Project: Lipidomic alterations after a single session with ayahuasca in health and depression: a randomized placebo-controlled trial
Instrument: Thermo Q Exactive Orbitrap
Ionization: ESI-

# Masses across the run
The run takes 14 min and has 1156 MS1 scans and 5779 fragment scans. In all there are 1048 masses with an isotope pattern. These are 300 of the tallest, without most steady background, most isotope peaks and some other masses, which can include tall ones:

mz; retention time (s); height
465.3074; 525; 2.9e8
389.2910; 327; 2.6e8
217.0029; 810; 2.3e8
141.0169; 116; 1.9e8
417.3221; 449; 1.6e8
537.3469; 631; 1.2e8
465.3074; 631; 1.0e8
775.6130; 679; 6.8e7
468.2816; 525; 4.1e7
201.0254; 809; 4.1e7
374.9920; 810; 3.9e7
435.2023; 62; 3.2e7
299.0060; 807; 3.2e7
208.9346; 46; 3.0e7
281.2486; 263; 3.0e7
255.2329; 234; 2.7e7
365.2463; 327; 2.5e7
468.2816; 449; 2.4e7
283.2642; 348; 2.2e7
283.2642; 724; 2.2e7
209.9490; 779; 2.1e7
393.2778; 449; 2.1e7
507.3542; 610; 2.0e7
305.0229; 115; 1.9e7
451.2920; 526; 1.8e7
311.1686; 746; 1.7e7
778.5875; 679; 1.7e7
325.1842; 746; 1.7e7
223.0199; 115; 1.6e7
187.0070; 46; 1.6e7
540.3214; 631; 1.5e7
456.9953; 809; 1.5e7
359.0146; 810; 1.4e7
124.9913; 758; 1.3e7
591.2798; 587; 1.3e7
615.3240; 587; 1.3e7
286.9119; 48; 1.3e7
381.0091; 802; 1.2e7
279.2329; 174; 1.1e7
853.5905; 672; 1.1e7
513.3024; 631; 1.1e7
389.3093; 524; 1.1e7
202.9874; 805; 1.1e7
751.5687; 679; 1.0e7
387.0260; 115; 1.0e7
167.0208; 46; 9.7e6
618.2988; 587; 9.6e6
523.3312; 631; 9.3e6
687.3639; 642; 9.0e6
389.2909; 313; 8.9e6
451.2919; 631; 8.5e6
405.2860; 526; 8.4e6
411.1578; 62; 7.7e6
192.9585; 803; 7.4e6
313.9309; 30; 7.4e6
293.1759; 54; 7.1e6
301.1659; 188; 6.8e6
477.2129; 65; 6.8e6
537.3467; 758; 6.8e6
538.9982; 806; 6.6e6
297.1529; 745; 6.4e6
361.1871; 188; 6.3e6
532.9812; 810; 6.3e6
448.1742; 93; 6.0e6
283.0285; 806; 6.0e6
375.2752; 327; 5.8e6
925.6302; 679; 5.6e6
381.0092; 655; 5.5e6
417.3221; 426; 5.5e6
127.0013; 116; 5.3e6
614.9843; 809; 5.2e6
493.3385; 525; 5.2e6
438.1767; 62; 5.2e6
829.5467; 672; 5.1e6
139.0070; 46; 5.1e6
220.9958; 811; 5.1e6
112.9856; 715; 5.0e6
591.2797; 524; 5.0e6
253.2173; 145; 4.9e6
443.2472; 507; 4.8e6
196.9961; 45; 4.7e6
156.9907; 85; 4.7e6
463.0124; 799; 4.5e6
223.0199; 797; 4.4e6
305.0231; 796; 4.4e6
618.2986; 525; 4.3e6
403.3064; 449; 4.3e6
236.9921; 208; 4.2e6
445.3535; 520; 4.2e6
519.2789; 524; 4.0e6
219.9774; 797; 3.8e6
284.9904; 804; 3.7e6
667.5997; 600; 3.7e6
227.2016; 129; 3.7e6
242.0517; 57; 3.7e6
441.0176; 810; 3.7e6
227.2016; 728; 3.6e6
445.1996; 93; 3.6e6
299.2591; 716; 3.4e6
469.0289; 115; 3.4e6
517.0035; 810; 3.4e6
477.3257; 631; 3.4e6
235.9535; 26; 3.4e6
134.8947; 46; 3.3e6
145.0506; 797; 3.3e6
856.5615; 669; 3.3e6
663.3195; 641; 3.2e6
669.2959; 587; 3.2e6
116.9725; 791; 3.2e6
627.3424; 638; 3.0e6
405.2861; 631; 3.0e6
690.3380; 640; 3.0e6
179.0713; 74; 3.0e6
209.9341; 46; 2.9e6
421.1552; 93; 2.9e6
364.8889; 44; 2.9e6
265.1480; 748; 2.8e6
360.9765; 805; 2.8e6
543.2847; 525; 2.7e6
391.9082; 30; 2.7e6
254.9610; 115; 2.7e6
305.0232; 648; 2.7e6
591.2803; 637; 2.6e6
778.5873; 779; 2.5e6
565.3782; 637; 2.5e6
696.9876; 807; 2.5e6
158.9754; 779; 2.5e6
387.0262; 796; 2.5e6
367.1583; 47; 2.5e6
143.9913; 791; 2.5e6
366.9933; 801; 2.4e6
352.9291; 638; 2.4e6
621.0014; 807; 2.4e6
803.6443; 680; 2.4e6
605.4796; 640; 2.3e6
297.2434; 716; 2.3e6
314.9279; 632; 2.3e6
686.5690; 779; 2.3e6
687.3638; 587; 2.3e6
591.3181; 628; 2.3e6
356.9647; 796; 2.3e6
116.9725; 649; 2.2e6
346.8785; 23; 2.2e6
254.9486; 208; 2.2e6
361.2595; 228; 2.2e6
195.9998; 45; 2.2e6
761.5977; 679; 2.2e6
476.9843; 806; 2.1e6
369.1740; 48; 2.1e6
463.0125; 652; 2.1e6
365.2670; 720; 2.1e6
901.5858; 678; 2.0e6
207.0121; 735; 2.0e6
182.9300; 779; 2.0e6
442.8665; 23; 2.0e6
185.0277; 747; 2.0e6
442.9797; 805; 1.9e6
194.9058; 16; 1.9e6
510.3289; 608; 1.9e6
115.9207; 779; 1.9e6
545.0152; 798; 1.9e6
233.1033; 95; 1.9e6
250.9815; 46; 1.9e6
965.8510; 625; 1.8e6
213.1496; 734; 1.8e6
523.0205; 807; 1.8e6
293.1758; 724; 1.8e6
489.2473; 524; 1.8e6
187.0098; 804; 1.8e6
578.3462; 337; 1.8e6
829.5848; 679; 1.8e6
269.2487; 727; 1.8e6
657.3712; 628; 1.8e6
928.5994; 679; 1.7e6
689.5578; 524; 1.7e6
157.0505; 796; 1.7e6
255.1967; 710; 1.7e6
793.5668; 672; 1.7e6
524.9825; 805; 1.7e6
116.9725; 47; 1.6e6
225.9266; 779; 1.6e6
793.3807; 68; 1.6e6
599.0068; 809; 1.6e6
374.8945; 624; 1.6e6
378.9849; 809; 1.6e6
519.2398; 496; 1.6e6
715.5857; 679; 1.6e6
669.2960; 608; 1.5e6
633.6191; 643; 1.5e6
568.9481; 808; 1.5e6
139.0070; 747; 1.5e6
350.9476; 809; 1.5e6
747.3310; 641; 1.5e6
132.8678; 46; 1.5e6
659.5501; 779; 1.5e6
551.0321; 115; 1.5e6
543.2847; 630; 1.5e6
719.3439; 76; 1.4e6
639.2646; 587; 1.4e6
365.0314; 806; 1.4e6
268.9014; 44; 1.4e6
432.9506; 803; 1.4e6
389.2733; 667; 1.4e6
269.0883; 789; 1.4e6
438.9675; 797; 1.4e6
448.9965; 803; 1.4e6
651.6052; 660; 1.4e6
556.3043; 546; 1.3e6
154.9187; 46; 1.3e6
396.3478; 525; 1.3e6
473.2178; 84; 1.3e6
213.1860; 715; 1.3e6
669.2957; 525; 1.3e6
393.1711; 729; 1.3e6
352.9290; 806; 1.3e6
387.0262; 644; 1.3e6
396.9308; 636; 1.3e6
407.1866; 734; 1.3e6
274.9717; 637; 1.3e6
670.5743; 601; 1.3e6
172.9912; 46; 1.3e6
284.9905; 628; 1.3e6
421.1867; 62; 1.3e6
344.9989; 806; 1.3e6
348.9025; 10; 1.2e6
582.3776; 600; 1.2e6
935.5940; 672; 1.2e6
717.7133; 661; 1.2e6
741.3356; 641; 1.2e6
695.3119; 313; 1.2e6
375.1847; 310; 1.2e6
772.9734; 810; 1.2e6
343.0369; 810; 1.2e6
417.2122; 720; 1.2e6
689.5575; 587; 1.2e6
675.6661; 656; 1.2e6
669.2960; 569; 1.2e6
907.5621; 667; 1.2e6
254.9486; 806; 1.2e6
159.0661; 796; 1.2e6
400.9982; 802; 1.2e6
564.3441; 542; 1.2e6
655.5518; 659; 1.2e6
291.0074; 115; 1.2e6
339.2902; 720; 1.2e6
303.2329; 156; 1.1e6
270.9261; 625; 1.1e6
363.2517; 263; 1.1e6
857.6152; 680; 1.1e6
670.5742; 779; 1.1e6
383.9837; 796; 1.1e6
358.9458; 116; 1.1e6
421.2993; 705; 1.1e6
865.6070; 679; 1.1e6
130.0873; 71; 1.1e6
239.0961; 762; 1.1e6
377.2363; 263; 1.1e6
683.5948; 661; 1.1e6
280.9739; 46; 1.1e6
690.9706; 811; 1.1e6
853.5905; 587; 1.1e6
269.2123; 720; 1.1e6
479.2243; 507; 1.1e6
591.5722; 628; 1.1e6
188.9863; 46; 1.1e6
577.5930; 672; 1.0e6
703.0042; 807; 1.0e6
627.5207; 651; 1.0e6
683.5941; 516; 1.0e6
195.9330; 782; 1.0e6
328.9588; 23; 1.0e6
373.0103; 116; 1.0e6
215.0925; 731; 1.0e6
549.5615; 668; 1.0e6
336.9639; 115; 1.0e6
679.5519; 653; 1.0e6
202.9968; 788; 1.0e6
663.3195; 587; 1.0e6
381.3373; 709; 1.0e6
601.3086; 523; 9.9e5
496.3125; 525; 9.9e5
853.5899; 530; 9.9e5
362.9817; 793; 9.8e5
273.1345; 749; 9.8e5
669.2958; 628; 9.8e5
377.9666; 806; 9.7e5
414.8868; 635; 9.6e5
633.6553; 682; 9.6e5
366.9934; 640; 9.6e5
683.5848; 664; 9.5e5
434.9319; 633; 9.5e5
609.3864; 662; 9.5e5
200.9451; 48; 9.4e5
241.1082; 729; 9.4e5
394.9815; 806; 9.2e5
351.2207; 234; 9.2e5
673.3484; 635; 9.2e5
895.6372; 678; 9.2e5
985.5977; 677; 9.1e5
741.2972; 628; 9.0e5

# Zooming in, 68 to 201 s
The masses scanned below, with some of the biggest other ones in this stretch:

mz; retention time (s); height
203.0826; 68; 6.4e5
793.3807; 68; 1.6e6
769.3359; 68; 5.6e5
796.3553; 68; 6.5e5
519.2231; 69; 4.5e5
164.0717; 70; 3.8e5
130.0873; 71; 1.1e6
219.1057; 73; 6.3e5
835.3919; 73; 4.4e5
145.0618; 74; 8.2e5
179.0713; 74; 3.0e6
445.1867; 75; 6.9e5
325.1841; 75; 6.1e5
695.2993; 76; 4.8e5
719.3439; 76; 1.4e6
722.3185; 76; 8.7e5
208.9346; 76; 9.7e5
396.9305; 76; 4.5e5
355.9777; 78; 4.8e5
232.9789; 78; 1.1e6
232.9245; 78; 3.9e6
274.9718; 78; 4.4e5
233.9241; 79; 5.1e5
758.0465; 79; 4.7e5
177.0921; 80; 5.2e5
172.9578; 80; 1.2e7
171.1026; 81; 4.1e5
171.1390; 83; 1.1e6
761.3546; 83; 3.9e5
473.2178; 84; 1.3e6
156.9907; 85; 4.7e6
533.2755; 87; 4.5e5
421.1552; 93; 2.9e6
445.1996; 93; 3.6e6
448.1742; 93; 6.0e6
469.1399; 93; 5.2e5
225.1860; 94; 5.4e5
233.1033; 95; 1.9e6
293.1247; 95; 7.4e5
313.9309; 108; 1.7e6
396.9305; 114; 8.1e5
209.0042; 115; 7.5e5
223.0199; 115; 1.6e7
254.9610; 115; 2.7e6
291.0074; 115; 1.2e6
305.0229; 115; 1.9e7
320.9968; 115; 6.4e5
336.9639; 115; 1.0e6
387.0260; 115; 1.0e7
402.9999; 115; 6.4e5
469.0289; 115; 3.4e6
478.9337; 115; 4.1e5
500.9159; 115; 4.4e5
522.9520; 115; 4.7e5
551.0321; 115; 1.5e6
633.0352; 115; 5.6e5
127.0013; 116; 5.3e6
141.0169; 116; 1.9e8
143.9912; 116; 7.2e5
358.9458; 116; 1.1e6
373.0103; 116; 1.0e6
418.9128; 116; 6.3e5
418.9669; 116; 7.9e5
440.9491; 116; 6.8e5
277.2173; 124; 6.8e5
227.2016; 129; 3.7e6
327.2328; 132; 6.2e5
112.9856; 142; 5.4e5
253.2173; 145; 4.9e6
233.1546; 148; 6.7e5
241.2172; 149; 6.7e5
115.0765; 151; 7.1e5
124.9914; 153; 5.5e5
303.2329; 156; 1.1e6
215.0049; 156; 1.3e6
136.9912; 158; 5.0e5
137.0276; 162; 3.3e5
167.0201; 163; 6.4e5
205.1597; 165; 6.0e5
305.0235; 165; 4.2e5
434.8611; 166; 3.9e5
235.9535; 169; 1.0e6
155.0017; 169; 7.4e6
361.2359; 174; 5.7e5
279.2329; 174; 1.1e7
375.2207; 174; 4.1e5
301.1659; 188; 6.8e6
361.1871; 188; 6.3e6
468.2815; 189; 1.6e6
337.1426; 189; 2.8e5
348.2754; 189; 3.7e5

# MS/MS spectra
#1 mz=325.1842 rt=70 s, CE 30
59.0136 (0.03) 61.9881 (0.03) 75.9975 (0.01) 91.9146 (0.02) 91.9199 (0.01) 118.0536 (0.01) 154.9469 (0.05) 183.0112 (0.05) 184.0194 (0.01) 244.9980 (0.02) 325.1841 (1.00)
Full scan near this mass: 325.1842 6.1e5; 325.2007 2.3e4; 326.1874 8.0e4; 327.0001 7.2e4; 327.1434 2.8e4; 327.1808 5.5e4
Tentative composition C18H29O3S-. A better scan would help confirm this.

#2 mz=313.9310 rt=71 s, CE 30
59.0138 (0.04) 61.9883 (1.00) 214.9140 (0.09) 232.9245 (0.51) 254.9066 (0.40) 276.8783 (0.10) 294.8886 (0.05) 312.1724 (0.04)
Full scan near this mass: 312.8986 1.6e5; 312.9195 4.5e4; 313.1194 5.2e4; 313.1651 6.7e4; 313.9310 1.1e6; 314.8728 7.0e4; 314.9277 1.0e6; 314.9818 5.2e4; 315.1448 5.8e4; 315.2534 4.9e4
Reads as inorganic or metal-containing ion.

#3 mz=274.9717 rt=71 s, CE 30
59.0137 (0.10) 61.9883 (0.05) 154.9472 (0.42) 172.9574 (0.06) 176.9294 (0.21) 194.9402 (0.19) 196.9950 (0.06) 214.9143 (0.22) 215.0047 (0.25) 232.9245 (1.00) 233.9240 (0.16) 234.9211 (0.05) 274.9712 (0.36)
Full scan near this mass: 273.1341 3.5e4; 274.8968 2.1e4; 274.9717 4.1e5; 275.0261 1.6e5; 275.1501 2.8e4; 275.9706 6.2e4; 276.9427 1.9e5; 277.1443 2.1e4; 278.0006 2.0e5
Reads as inorganic or metal-containing ion.

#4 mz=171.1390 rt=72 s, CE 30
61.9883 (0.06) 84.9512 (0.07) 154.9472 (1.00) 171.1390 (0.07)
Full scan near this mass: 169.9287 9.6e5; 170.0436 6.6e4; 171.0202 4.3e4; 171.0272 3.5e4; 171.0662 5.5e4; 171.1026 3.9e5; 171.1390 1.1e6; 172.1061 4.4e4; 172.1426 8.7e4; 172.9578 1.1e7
Likely formula C10H20O2 ([M-H]-, ion C10H19O2-). Much of the strong signal is not assigned to this ion.

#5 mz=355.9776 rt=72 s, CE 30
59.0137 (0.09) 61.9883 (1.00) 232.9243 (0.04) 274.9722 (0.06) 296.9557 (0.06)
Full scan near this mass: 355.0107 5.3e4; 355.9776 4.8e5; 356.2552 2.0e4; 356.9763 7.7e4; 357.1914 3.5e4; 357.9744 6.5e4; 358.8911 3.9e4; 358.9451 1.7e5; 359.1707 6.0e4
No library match. Candidate ion formulas, none certain: C13H11BrNO6- 0.12. Small ions: 59.0137 C2H3O2-.

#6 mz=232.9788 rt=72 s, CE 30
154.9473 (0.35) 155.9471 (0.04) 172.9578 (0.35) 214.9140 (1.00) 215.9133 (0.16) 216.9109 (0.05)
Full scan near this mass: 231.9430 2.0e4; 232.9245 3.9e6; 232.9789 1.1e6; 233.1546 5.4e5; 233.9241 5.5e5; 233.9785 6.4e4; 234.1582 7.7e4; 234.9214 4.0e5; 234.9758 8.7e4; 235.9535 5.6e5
Reads as inorganic or metal-containing ion. The spectrum may be mixed.

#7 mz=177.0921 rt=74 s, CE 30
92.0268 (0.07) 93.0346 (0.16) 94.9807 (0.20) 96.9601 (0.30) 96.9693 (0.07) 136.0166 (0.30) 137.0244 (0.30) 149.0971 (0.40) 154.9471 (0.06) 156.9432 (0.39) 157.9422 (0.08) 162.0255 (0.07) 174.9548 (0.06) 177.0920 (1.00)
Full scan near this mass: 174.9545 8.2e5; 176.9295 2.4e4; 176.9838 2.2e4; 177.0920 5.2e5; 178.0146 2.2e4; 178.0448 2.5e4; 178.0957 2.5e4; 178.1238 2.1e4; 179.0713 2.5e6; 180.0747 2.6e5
Likely formula C11H14O2 ([M-H]-, ion C11H13O2-).

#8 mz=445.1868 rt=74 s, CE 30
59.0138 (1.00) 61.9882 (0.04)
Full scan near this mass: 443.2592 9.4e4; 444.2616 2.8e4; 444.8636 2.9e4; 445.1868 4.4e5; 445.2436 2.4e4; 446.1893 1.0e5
Tentative composition C24H29O8-.
Peak assignments:
- 59.0138 = C2H3O2-

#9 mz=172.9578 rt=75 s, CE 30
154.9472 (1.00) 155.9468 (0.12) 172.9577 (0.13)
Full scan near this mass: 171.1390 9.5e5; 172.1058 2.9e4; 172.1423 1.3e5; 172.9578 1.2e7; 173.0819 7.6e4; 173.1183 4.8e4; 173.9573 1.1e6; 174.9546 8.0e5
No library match. Candidate ion formulas, none certain: C5H2ClN2OS- 0.41. Neutral losses: H2O to 154.9472.

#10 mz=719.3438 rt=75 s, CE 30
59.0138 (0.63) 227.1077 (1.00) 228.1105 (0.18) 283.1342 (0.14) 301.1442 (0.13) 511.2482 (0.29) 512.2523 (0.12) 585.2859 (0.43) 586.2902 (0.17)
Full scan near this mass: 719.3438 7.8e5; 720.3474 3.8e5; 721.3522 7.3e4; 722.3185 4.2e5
Tentatively CC(C)(c1ccc(OCC(O)CO)cc1)c1ccc(OCC(O)COc2ccc(C(C)(C)c3ccc(OCC(O)CO)cc3)cc2)cc1 (C39H48O9, [M+CH3COO]-).
Peak assignments:
- 59.0138 = C2H3O2-
- 227.1077 = C15H15O2-
- 283.1342 = C18H19O3-
- 301.1442 = C18H21O4-
- 511.2482 = C33H35O5-
- 585.2859 = C36H41O7-
Candidates for C39H48O9 [M+CH3COO]-, with the chance of each:
- CC(C)(c1ccc(OCC(O)CO)cc1)c1ccc(OCC(O)COc2ccc(C(C)(C)c3ccc(OCC(O)CO)cc3)cc2)cc1 56%
- other 44%

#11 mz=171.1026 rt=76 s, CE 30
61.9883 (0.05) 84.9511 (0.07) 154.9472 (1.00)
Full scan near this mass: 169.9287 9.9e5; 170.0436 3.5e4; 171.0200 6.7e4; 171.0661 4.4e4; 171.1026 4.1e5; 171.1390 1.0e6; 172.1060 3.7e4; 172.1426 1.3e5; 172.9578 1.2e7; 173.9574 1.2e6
Tentative composition C9H15O3-. Much of the strong signal is not assigned to this ion. The spectrum may be mixed.

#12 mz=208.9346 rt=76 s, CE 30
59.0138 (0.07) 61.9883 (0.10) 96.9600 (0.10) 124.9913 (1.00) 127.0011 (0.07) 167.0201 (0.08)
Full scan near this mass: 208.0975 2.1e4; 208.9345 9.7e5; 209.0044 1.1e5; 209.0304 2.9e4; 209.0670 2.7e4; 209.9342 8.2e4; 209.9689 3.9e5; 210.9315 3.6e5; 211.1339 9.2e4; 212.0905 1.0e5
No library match. Candidate ion formulas, none certain: C5H3Cl2N2OS- 0.10.

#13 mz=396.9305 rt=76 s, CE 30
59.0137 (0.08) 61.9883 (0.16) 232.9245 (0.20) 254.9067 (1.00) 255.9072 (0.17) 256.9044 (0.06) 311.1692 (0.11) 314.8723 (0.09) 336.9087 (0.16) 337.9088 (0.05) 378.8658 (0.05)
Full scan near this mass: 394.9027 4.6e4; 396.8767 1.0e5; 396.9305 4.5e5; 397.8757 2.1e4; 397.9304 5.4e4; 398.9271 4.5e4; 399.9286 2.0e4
Reads as inorganic or metal-containing ion.

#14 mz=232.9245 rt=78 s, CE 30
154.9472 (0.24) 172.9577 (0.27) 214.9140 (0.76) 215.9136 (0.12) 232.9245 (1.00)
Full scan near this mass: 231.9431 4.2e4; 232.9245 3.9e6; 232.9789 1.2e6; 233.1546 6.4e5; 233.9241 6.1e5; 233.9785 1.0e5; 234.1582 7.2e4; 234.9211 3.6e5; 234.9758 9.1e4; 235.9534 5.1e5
Reads as inorganic or metal-containing ion.

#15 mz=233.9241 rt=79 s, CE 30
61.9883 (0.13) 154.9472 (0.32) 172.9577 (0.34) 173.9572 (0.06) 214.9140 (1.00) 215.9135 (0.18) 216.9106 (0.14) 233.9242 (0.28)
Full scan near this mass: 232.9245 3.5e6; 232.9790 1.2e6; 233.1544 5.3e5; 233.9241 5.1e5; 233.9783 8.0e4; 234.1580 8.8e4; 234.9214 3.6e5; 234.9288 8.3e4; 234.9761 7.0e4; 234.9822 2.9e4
Reads as inorganic or metal-containing ion. The spectrum may be mixed.

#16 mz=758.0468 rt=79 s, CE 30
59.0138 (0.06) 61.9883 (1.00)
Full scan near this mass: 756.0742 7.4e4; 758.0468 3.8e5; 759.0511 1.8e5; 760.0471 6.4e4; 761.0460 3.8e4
Tentative composition C35H22NO15P2-.
Peak assignments:
- 59.0138 = C2H3O2-

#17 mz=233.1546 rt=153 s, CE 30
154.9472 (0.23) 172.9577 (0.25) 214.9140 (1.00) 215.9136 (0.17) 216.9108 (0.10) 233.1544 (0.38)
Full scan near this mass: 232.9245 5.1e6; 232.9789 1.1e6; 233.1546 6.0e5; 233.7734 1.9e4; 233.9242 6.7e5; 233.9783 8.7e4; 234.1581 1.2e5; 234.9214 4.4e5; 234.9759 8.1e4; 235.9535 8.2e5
Reads as inorganic or metal-containing ion. The spectrum may be mixed.

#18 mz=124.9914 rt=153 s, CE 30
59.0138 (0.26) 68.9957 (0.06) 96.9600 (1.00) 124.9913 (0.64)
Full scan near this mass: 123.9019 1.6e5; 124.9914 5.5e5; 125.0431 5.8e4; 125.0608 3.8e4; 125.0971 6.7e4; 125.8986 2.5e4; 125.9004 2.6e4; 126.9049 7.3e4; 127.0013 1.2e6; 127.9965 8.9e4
[M-H]- of C2H6O4S, probably Ethyl sulfate, CCOS(=O)(=O)O. Class: Organic sulfuric acids and derivatives.
Peak assignments:
- 59.0138 = C2H3O2- (loss of H2O2S)
- 96.9600 = HO4S- hydrogen sulfate
- 124.9913 = precursor
Candidates for C2H6O4S [M-H]-, with the chance of each:
- Ethyl sulfate, CCOS(=O)(=O)O 88%
- other 12%

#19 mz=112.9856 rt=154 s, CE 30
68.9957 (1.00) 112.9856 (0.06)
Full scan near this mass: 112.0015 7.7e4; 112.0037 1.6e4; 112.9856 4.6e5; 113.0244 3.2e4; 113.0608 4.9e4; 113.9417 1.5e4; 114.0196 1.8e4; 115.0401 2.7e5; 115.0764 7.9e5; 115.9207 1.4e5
Tentatively Trifluoroacetic acid, O=C(O)C(F)(F)F (C2HF3O2, [M-H]-). Class: Carboxylic acids and derivatives.
Peak assignments:
- 68.9957 = CF3- (loss of CO2)
- 112.9856 = precursor
Candidates for C2HF3O2 [M-H]-, with the chance of each:
- Trifluoroacetic acid, O=C(O)C(F)(F)F 69%
- other 31%

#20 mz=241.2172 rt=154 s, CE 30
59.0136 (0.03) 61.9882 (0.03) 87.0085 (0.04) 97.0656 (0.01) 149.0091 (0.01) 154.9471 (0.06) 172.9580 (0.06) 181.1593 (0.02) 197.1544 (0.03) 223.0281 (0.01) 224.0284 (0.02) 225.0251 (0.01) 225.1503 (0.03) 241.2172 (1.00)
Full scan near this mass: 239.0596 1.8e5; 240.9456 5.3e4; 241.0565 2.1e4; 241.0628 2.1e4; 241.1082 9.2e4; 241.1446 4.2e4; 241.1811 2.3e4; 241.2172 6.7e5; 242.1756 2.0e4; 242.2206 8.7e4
Tentative composition C15H29O2-.

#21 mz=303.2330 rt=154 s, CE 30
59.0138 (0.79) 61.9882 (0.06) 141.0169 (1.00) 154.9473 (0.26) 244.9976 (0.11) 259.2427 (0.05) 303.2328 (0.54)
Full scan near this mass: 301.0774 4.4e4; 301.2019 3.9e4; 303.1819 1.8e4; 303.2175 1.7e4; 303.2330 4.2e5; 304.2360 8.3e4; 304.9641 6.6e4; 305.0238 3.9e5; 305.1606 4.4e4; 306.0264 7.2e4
Ion formula C20H31O2-; adduct and structure open. Much of the strong signal is not assigned to this ion.

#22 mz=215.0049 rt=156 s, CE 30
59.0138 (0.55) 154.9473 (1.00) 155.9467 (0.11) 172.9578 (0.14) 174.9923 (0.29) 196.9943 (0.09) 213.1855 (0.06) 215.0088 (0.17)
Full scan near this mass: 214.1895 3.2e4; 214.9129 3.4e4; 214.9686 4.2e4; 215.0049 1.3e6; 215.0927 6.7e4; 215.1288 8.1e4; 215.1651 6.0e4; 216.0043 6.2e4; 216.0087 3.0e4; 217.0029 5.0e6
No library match. Candidate ion formulas, none certain: C5H11O5S2- 0.60. Top candidate: [M-H]- of C5H12O5S2. If C5H11O5S2-: peaks explained: 196.9943 C5H9O4S2-, 172.9578 C2H5O5S2-, 154.9473 C2H3O4S2-, 59.0138 C2H3O2-. Neutral losses: C3H6 to 172.9578.

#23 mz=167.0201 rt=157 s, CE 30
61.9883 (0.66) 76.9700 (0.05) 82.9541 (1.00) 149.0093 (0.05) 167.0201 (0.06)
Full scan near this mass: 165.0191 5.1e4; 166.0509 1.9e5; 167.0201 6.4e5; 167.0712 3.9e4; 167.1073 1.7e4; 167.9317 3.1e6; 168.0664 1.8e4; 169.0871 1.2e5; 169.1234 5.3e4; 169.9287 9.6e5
Probably not a sample metabolite as such: magnesium adduct ion, MgC3H10NO3Cl-.

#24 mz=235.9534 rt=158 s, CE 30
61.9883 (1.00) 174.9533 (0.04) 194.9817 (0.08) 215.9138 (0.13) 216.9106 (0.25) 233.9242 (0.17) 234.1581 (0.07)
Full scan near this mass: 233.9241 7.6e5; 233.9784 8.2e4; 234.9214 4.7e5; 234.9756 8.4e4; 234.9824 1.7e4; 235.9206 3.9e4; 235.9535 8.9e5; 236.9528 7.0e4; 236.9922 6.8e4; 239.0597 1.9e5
Reads as inorganic or metal-containing ion.

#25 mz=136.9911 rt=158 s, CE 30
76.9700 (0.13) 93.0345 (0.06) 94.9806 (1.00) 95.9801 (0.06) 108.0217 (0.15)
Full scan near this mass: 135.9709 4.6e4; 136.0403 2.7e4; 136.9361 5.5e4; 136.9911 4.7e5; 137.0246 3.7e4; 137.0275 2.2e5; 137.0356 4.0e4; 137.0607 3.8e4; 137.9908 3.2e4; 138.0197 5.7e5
Reads as inorganic or metal-containing ion.

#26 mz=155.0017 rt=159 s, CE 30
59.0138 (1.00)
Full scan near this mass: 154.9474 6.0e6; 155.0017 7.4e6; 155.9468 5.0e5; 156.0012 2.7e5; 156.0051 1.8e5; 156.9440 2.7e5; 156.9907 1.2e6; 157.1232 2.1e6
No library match. Candidate ion formulas, none certain: C3H7O5S- 0.71; C5H4N2O2P- 0.14. Top candidate: [M-H]- of C3H8O5S. Small ions: 59.0138 C2H3O2-.

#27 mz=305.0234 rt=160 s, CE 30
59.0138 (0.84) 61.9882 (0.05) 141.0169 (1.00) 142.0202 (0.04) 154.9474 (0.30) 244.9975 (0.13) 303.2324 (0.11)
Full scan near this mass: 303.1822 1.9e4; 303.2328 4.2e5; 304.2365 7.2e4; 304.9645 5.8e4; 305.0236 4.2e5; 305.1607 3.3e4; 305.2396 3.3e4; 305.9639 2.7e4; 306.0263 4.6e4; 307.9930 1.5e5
Probably not a sample metabolite as such: salt cluster ion, C8H12O8Na3-.

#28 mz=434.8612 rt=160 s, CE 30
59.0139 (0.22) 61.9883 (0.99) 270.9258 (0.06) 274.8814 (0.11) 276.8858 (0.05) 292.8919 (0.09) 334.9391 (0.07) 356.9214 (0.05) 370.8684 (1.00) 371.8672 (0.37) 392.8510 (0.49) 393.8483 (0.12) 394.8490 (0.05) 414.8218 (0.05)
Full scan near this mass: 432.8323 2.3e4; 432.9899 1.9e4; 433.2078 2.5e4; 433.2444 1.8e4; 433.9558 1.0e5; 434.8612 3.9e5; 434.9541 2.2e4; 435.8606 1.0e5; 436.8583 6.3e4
Reads as inorganic or metal-containing ion.

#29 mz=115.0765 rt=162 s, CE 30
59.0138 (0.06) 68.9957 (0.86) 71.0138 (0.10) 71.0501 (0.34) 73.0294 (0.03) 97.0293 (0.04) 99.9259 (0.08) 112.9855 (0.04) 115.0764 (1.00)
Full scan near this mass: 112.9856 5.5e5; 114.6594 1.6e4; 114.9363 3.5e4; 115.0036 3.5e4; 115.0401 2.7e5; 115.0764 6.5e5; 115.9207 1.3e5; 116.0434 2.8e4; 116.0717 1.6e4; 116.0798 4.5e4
Likely formula C6H12O2 ([M-H]-, ion C6H11O2-).

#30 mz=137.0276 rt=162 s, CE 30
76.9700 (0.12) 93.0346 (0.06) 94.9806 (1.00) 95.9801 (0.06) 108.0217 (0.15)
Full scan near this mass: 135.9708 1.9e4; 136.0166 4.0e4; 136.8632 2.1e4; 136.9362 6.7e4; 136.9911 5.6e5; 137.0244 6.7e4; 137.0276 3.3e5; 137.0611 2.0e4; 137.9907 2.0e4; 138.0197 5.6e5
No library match. Candidate ion formulas, none certain: C4H9O3S- 0.53. Top candidate: [M-H]- of C4H10O3S. If C4H9O3S-: peaks explained: 94.9806 CH3O3S-, 76.9700 CHO2S-. Neutral losses: C3H6 to 94.9806. The spectrum may be mixed.

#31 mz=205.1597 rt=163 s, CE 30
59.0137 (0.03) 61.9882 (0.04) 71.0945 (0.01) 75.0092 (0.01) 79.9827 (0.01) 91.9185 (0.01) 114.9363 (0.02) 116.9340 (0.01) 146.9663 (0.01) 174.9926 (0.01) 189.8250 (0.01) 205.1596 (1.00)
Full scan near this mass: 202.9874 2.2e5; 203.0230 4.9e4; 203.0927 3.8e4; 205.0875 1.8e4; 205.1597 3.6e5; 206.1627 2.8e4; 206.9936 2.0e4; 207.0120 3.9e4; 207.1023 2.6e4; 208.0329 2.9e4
Tentative composition C14H21O-. A better scan would help confirm this.

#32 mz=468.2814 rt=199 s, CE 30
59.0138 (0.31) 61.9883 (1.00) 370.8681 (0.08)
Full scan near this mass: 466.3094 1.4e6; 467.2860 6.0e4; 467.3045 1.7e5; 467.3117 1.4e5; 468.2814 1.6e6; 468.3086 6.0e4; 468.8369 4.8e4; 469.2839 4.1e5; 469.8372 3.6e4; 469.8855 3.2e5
The ion is best explained as C21H42NO10-.
Peak assignments:
- 59.0138 = C2H3O2-

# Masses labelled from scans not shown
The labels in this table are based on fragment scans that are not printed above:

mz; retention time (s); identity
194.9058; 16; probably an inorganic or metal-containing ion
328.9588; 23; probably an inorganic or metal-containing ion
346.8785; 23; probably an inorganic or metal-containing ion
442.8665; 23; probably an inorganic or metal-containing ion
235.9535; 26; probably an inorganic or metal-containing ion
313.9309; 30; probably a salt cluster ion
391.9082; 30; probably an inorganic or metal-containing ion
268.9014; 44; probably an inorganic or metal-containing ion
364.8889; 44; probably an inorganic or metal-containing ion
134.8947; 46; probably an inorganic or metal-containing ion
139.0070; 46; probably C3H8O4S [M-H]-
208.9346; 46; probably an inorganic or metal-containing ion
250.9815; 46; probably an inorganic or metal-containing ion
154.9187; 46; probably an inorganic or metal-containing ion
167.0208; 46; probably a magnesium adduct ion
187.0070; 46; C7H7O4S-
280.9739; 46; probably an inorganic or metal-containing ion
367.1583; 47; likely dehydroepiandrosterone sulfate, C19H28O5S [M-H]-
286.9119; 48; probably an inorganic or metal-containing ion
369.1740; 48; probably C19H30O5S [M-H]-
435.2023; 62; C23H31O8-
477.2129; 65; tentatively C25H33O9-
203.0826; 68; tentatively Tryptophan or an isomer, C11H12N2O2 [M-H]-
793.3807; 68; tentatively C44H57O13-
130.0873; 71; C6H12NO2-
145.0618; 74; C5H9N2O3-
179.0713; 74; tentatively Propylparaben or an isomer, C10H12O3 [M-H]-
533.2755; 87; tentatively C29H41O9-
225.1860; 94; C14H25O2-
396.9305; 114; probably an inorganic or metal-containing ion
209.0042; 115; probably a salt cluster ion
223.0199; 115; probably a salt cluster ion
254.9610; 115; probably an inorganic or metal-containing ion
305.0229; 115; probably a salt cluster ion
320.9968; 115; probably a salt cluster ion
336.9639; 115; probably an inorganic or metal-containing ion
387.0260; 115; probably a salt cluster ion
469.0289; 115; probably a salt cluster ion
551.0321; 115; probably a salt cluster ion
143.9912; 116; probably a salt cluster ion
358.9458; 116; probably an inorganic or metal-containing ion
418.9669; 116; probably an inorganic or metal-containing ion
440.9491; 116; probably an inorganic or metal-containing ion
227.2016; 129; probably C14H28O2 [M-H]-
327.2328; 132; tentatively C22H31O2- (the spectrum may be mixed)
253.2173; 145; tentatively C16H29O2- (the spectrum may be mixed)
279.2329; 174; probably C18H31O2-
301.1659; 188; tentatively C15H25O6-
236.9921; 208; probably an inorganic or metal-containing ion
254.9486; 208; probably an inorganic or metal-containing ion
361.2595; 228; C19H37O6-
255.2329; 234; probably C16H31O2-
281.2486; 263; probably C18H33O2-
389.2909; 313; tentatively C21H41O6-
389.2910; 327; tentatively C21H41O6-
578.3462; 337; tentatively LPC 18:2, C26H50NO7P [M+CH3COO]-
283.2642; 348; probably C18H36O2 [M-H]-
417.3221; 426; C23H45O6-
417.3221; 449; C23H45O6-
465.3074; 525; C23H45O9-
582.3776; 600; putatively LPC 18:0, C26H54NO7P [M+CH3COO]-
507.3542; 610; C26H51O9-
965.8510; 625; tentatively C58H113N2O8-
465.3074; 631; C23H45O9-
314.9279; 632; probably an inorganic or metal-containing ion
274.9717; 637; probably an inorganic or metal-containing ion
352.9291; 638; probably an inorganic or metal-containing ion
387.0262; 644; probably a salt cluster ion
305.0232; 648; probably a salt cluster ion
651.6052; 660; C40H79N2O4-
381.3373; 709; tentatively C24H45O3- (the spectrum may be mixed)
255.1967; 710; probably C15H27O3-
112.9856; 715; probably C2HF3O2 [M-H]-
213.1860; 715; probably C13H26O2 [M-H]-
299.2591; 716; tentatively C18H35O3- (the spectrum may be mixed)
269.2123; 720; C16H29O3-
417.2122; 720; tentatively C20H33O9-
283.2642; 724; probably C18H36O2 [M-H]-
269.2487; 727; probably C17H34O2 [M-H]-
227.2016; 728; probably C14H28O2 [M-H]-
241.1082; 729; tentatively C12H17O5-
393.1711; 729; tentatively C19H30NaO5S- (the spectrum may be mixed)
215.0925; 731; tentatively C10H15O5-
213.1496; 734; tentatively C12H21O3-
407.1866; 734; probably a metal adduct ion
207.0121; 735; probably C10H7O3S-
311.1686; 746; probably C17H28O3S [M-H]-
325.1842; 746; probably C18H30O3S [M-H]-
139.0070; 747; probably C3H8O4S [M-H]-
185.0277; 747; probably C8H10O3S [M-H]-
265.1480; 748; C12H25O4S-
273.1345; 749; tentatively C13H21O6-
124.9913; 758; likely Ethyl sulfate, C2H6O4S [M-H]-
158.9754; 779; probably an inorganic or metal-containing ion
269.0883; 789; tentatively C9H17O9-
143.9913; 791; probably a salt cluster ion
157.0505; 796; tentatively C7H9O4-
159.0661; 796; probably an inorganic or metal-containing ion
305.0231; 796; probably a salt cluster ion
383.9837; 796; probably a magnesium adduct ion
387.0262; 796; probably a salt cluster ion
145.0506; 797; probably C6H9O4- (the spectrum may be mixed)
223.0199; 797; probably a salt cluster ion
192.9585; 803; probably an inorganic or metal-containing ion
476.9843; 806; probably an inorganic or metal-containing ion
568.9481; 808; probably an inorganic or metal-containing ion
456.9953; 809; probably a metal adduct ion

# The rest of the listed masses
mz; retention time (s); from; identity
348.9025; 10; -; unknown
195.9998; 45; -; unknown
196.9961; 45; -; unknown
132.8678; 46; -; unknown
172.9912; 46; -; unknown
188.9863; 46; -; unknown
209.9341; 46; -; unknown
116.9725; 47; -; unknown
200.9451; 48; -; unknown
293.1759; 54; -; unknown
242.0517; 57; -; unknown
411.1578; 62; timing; probably [M+Cl]- of the molecule that gives 435.2023 (C21H28O6)
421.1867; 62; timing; probably [M+HCOO]- of the molecule that gives 435.2023 (C21H28O6)
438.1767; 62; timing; probably [M+NO3]- of the molecule that gives 435.2023 (C21H28O6)
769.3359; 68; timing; probably [M+Cl]- of the molecule that gives 793.3807 (tentatively C42H54O11)
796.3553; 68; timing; probably [M+NO3]- of the molecule that gives 793.3807 (tentatively C42H54O11)
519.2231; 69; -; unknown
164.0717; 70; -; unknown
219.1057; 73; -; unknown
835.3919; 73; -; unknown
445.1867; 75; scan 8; tentatively C24H29O8-
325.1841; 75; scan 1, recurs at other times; tentatively C18H29O3S- (perhaps background, or a peak's tail)
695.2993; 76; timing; probably [M+Cl]- of the molecule that gives 719.3439 (C39H48O9), usually a lab contaminant
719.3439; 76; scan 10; tentatively CC(C)(c1ccc(OCC(O)CO)cc1)c1ccc(OCC(O)COc2ccc(C(C)(C)c3ccc(OCC(O)CO)cc3)cc2)cc1, C39H48O9 [M+CH3COO]-, usually a lab contaminant
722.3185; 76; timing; probably [M+NO3]- of the molecule that gives 719.3439 (C39H48O9), usually a lab contaminant
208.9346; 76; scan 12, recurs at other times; unknown (perhaps background, or a peak's tail)
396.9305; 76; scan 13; probably an inorganic or metal-containing ion
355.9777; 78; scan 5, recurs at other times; unknown (perhaps background, or a peak's tail)
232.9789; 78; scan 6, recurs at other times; probably an inorganic or metal-containing ion (perhaps background, or a peak's tail)
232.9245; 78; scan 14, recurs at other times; probably an inorganic or metal-containing ion (perhaps background, or a peak's tail)
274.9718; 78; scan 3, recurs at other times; probably an inorganic or metal-containing ion (perhaps background, or a peak's tail)
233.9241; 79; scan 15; probably an inorganic or metal-containing ion
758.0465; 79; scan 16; tentatively C35H22NO15P2-
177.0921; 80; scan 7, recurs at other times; probably C11H14O2 [M-H]- (perhaps background, or a peak's tail)
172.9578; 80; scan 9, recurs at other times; unknown (perhaps background, or a peak's tail)
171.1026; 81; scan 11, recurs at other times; tentatively C9H15O3- (the spectrum may be mixed) (perhaps background, or a peak's tail)
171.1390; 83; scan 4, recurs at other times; probably C10H20O2 [M-H]- (the spectrum may be mixed) (perhaps background, or a peak's tail)
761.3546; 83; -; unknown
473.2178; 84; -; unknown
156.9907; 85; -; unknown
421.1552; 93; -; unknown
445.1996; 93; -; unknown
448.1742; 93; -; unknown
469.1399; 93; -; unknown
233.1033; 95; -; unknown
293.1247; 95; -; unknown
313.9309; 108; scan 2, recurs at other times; probably an inorganic or metal-containing ion (perhaps background, or a peak's tail)
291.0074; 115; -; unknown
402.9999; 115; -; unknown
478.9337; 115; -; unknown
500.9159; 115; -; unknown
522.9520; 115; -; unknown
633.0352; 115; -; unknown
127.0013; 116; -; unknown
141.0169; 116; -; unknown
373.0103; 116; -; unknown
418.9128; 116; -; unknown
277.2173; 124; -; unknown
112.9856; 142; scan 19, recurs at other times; tentatively Trifluoroacetic acid, C2HF3O2 [M-H]-, usually a lab contaminant (perhaps background, or a peak's tail)
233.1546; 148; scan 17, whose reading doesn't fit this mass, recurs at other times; unknown (perhaps background, or a peak's tail)
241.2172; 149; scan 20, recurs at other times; tentatively C15H29O2- (perhaps background, or a peak's tail)
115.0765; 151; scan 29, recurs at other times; probably C6H12O2 [M-H]- (perhaps background, or a peak's tail)
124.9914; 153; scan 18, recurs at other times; likely Ethyl sulfate, C2H6O4S [M-H]- (perhaps background, or a peak's tail)
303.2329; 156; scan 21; probably C20H31O2- (the spectrum may be mixed)
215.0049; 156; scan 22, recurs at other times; unknown (perhaps background, or a peak's tail)
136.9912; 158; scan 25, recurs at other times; probably an inorganic or metal-containing ion (perhaps background, or a peak's tail)
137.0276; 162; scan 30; unknown
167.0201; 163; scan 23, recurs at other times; probably a magnesium adduct ion (perhaps background, or a peak's tail)
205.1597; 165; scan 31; tentatively C14H21O-
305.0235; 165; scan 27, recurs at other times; probably a salt cluster ion (perhaps background, or a peak's tail)
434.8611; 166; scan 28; probably an inorganic or metal-containing ion
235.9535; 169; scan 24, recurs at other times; probably an inorganic or metal-containing ion (perhaps background, or a peak's tail)
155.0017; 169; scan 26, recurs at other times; unknown (perhaps background, or a peak's tail)
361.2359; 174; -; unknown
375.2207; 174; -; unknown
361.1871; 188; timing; probably [M+CH3COO]- of the molecule that gives 301.1659 (tentatively C15H26O6)
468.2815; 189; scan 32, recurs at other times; C21H42NO10- (perhaps background, or a peak's tail)
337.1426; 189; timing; probably [M+Cl]- of the molecule that gives 301.1659 (tentatively C15H26O6)
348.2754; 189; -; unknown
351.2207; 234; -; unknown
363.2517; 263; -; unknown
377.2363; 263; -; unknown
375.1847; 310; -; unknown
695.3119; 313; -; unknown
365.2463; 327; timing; probably [M+Cl]- of the molecule that gives 389.2910 (tentatively C19H38O4)
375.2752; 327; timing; probably [M+HCOO]- of the molecule that gives 389.2910 (tentatively C19H38O4)
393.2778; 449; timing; probably [M+Cl]- of the molecule that gives 417.3221 (C21H42O4)
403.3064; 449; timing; probably [M+HCOO]- of the molecule that gives 417.3221 (C21H42O4)
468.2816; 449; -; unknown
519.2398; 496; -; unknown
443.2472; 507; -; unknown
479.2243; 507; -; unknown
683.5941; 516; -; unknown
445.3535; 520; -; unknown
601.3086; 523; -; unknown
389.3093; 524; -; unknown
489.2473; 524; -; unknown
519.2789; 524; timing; probably [M+CF3COO]- of the molecule that gives 465.3074 (C21H42O7)
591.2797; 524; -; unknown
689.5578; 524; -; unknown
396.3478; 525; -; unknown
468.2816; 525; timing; probably [M+NO3]- of the molecule that gives 465.3074 (C21H42O7)
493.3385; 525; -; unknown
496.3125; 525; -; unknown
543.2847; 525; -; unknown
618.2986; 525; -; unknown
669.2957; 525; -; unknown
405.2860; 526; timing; probably [M-H]- of the molecule that gives 465.3074 (C21H42O7)
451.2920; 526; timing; probably [M+HCOO]- of the molecule that gives 465.3074 (C21H42O7)
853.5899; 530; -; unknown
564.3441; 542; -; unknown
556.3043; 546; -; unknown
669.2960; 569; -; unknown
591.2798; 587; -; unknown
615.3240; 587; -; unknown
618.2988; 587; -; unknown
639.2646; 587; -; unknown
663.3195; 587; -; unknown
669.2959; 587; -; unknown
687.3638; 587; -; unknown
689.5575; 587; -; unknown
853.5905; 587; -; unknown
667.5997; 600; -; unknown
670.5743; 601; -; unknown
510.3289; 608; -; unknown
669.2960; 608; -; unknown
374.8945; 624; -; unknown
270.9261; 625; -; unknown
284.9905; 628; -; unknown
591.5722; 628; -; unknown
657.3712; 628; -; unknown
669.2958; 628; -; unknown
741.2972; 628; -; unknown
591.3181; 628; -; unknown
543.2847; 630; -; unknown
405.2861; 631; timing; probably [M-H]- of the molecule that gives 465.3074 (C21H42O7)
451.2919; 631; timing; probably [M+HCOO]- of the molecule that gives 465.3074 (C21H42O7)
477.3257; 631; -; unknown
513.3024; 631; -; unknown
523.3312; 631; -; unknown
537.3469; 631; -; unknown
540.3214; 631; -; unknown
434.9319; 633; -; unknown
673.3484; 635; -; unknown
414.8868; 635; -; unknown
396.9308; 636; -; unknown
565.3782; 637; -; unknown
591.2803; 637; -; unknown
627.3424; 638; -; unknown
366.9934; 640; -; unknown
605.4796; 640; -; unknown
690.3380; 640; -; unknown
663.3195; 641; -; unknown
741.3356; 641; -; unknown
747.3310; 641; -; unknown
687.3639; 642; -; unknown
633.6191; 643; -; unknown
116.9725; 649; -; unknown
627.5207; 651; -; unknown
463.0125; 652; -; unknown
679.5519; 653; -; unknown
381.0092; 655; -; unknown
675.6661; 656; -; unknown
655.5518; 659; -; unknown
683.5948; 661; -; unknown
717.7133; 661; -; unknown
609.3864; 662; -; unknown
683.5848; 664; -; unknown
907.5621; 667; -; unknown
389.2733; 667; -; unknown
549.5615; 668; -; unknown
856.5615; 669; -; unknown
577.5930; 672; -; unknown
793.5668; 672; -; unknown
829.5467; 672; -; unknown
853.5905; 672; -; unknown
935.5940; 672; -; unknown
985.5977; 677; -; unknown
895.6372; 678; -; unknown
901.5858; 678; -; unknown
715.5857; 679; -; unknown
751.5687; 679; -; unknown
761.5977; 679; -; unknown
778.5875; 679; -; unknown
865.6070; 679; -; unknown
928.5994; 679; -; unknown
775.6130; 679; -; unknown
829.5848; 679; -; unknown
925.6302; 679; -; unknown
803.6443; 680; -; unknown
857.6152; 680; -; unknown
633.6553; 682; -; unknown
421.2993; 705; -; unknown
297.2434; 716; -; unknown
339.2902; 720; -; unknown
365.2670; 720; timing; probably [M-H+CH3COONa]- of the molecule that gives 283.2642 (C18H36O2)
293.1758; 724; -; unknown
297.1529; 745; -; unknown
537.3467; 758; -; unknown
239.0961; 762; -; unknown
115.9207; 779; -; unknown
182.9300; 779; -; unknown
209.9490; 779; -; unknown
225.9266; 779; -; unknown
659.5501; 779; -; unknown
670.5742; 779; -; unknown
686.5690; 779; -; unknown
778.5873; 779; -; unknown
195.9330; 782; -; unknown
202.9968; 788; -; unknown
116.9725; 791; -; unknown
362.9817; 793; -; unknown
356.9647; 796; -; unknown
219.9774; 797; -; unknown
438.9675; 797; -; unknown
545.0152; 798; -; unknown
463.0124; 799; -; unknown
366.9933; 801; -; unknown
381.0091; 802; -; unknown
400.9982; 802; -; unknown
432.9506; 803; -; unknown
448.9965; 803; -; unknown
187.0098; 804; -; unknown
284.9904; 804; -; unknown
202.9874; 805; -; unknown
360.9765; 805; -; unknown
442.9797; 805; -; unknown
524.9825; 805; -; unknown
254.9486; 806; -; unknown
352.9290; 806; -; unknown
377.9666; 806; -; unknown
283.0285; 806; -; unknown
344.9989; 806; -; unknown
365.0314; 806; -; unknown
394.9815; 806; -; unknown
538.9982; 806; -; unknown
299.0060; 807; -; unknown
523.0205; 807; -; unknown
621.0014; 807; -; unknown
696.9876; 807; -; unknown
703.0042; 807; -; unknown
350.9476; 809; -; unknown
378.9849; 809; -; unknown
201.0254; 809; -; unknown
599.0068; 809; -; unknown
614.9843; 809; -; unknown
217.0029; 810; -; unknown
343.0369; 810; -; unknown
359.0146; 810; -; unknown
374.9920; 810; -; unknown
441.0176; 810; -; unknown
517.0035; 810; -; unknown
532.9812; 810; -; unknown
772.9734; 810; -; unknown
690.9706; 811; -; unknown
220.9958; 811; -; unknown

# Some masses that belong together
- At 62 s, 4 masses probably come from one molecule, C21H28O6: 435.2023 [M+CH3COO]-, 421.1867 [M+HCOO]-, 411.1578 [M+Cl]- and 438.1767 [M+NO3]-.
- At 68 s, 3 masses probably come from one molecule, C42H54O11: 793.3807 [M+CH3COO]-, 769.3359 [M+Cl]- and 796.3553 [M+NO3]-.
- At 76 s, 3 masses probably come from one molecule, tentatively CC(C)(c1ccc(OCC(O)CO)cc1)c1ccc(OCC(O)COc2ccc(C(C)(C)c3ccc(OCC(O)CO)cc3)cc2)cc1 (C39H48O9), usually a lab contaminant: 719.3439 [M+CH3COO]-, 695.2993 [M+Cl]- and 722.3185 [M+NO3]-.
- At 188 s, 3 masses probably come from one molecule, C15H26O6: 301.1659 [M-H]-, 361.1871 [M+CH3COO]- and 337.1426 [M+Cl]-.
- At 327 s, 3 masses probably come from one molecule, C19H38O4: 389.2910 [M+CH3COO]-, 375.2752 [M+HCOO]- and 365.2463 [M+Cl]-.
- At 449 s, 3 masses probably come from one molecule, C21H42O4: 417.3221 [M+CH3COO]-, 403.3064 [M+HCOO]- and 393.2778 [M+Cl]-.
- At 525 s, 5 masses probably come from one molecule, C21H42O7: 465.3074 [M+CH3COO]-, 405.2860 [M-H]-, 451.2920 [M+HCOO]-, 468.2816 [M+NO3]- and 519.2789 [M+CF3COO]-.
- At 631 s, 3 masses probably come from one molecule, C21H42O7: 465.3074 [M+CH3COO]-, 405.2861 [M-H]- and 451.2919 [M+HCOO]-.
- At 724 s, 2 masses probably come from one molecule, C18H36O2: 283.2642 [M-H]- and 365.2670 [M-H+CH3COONa]-.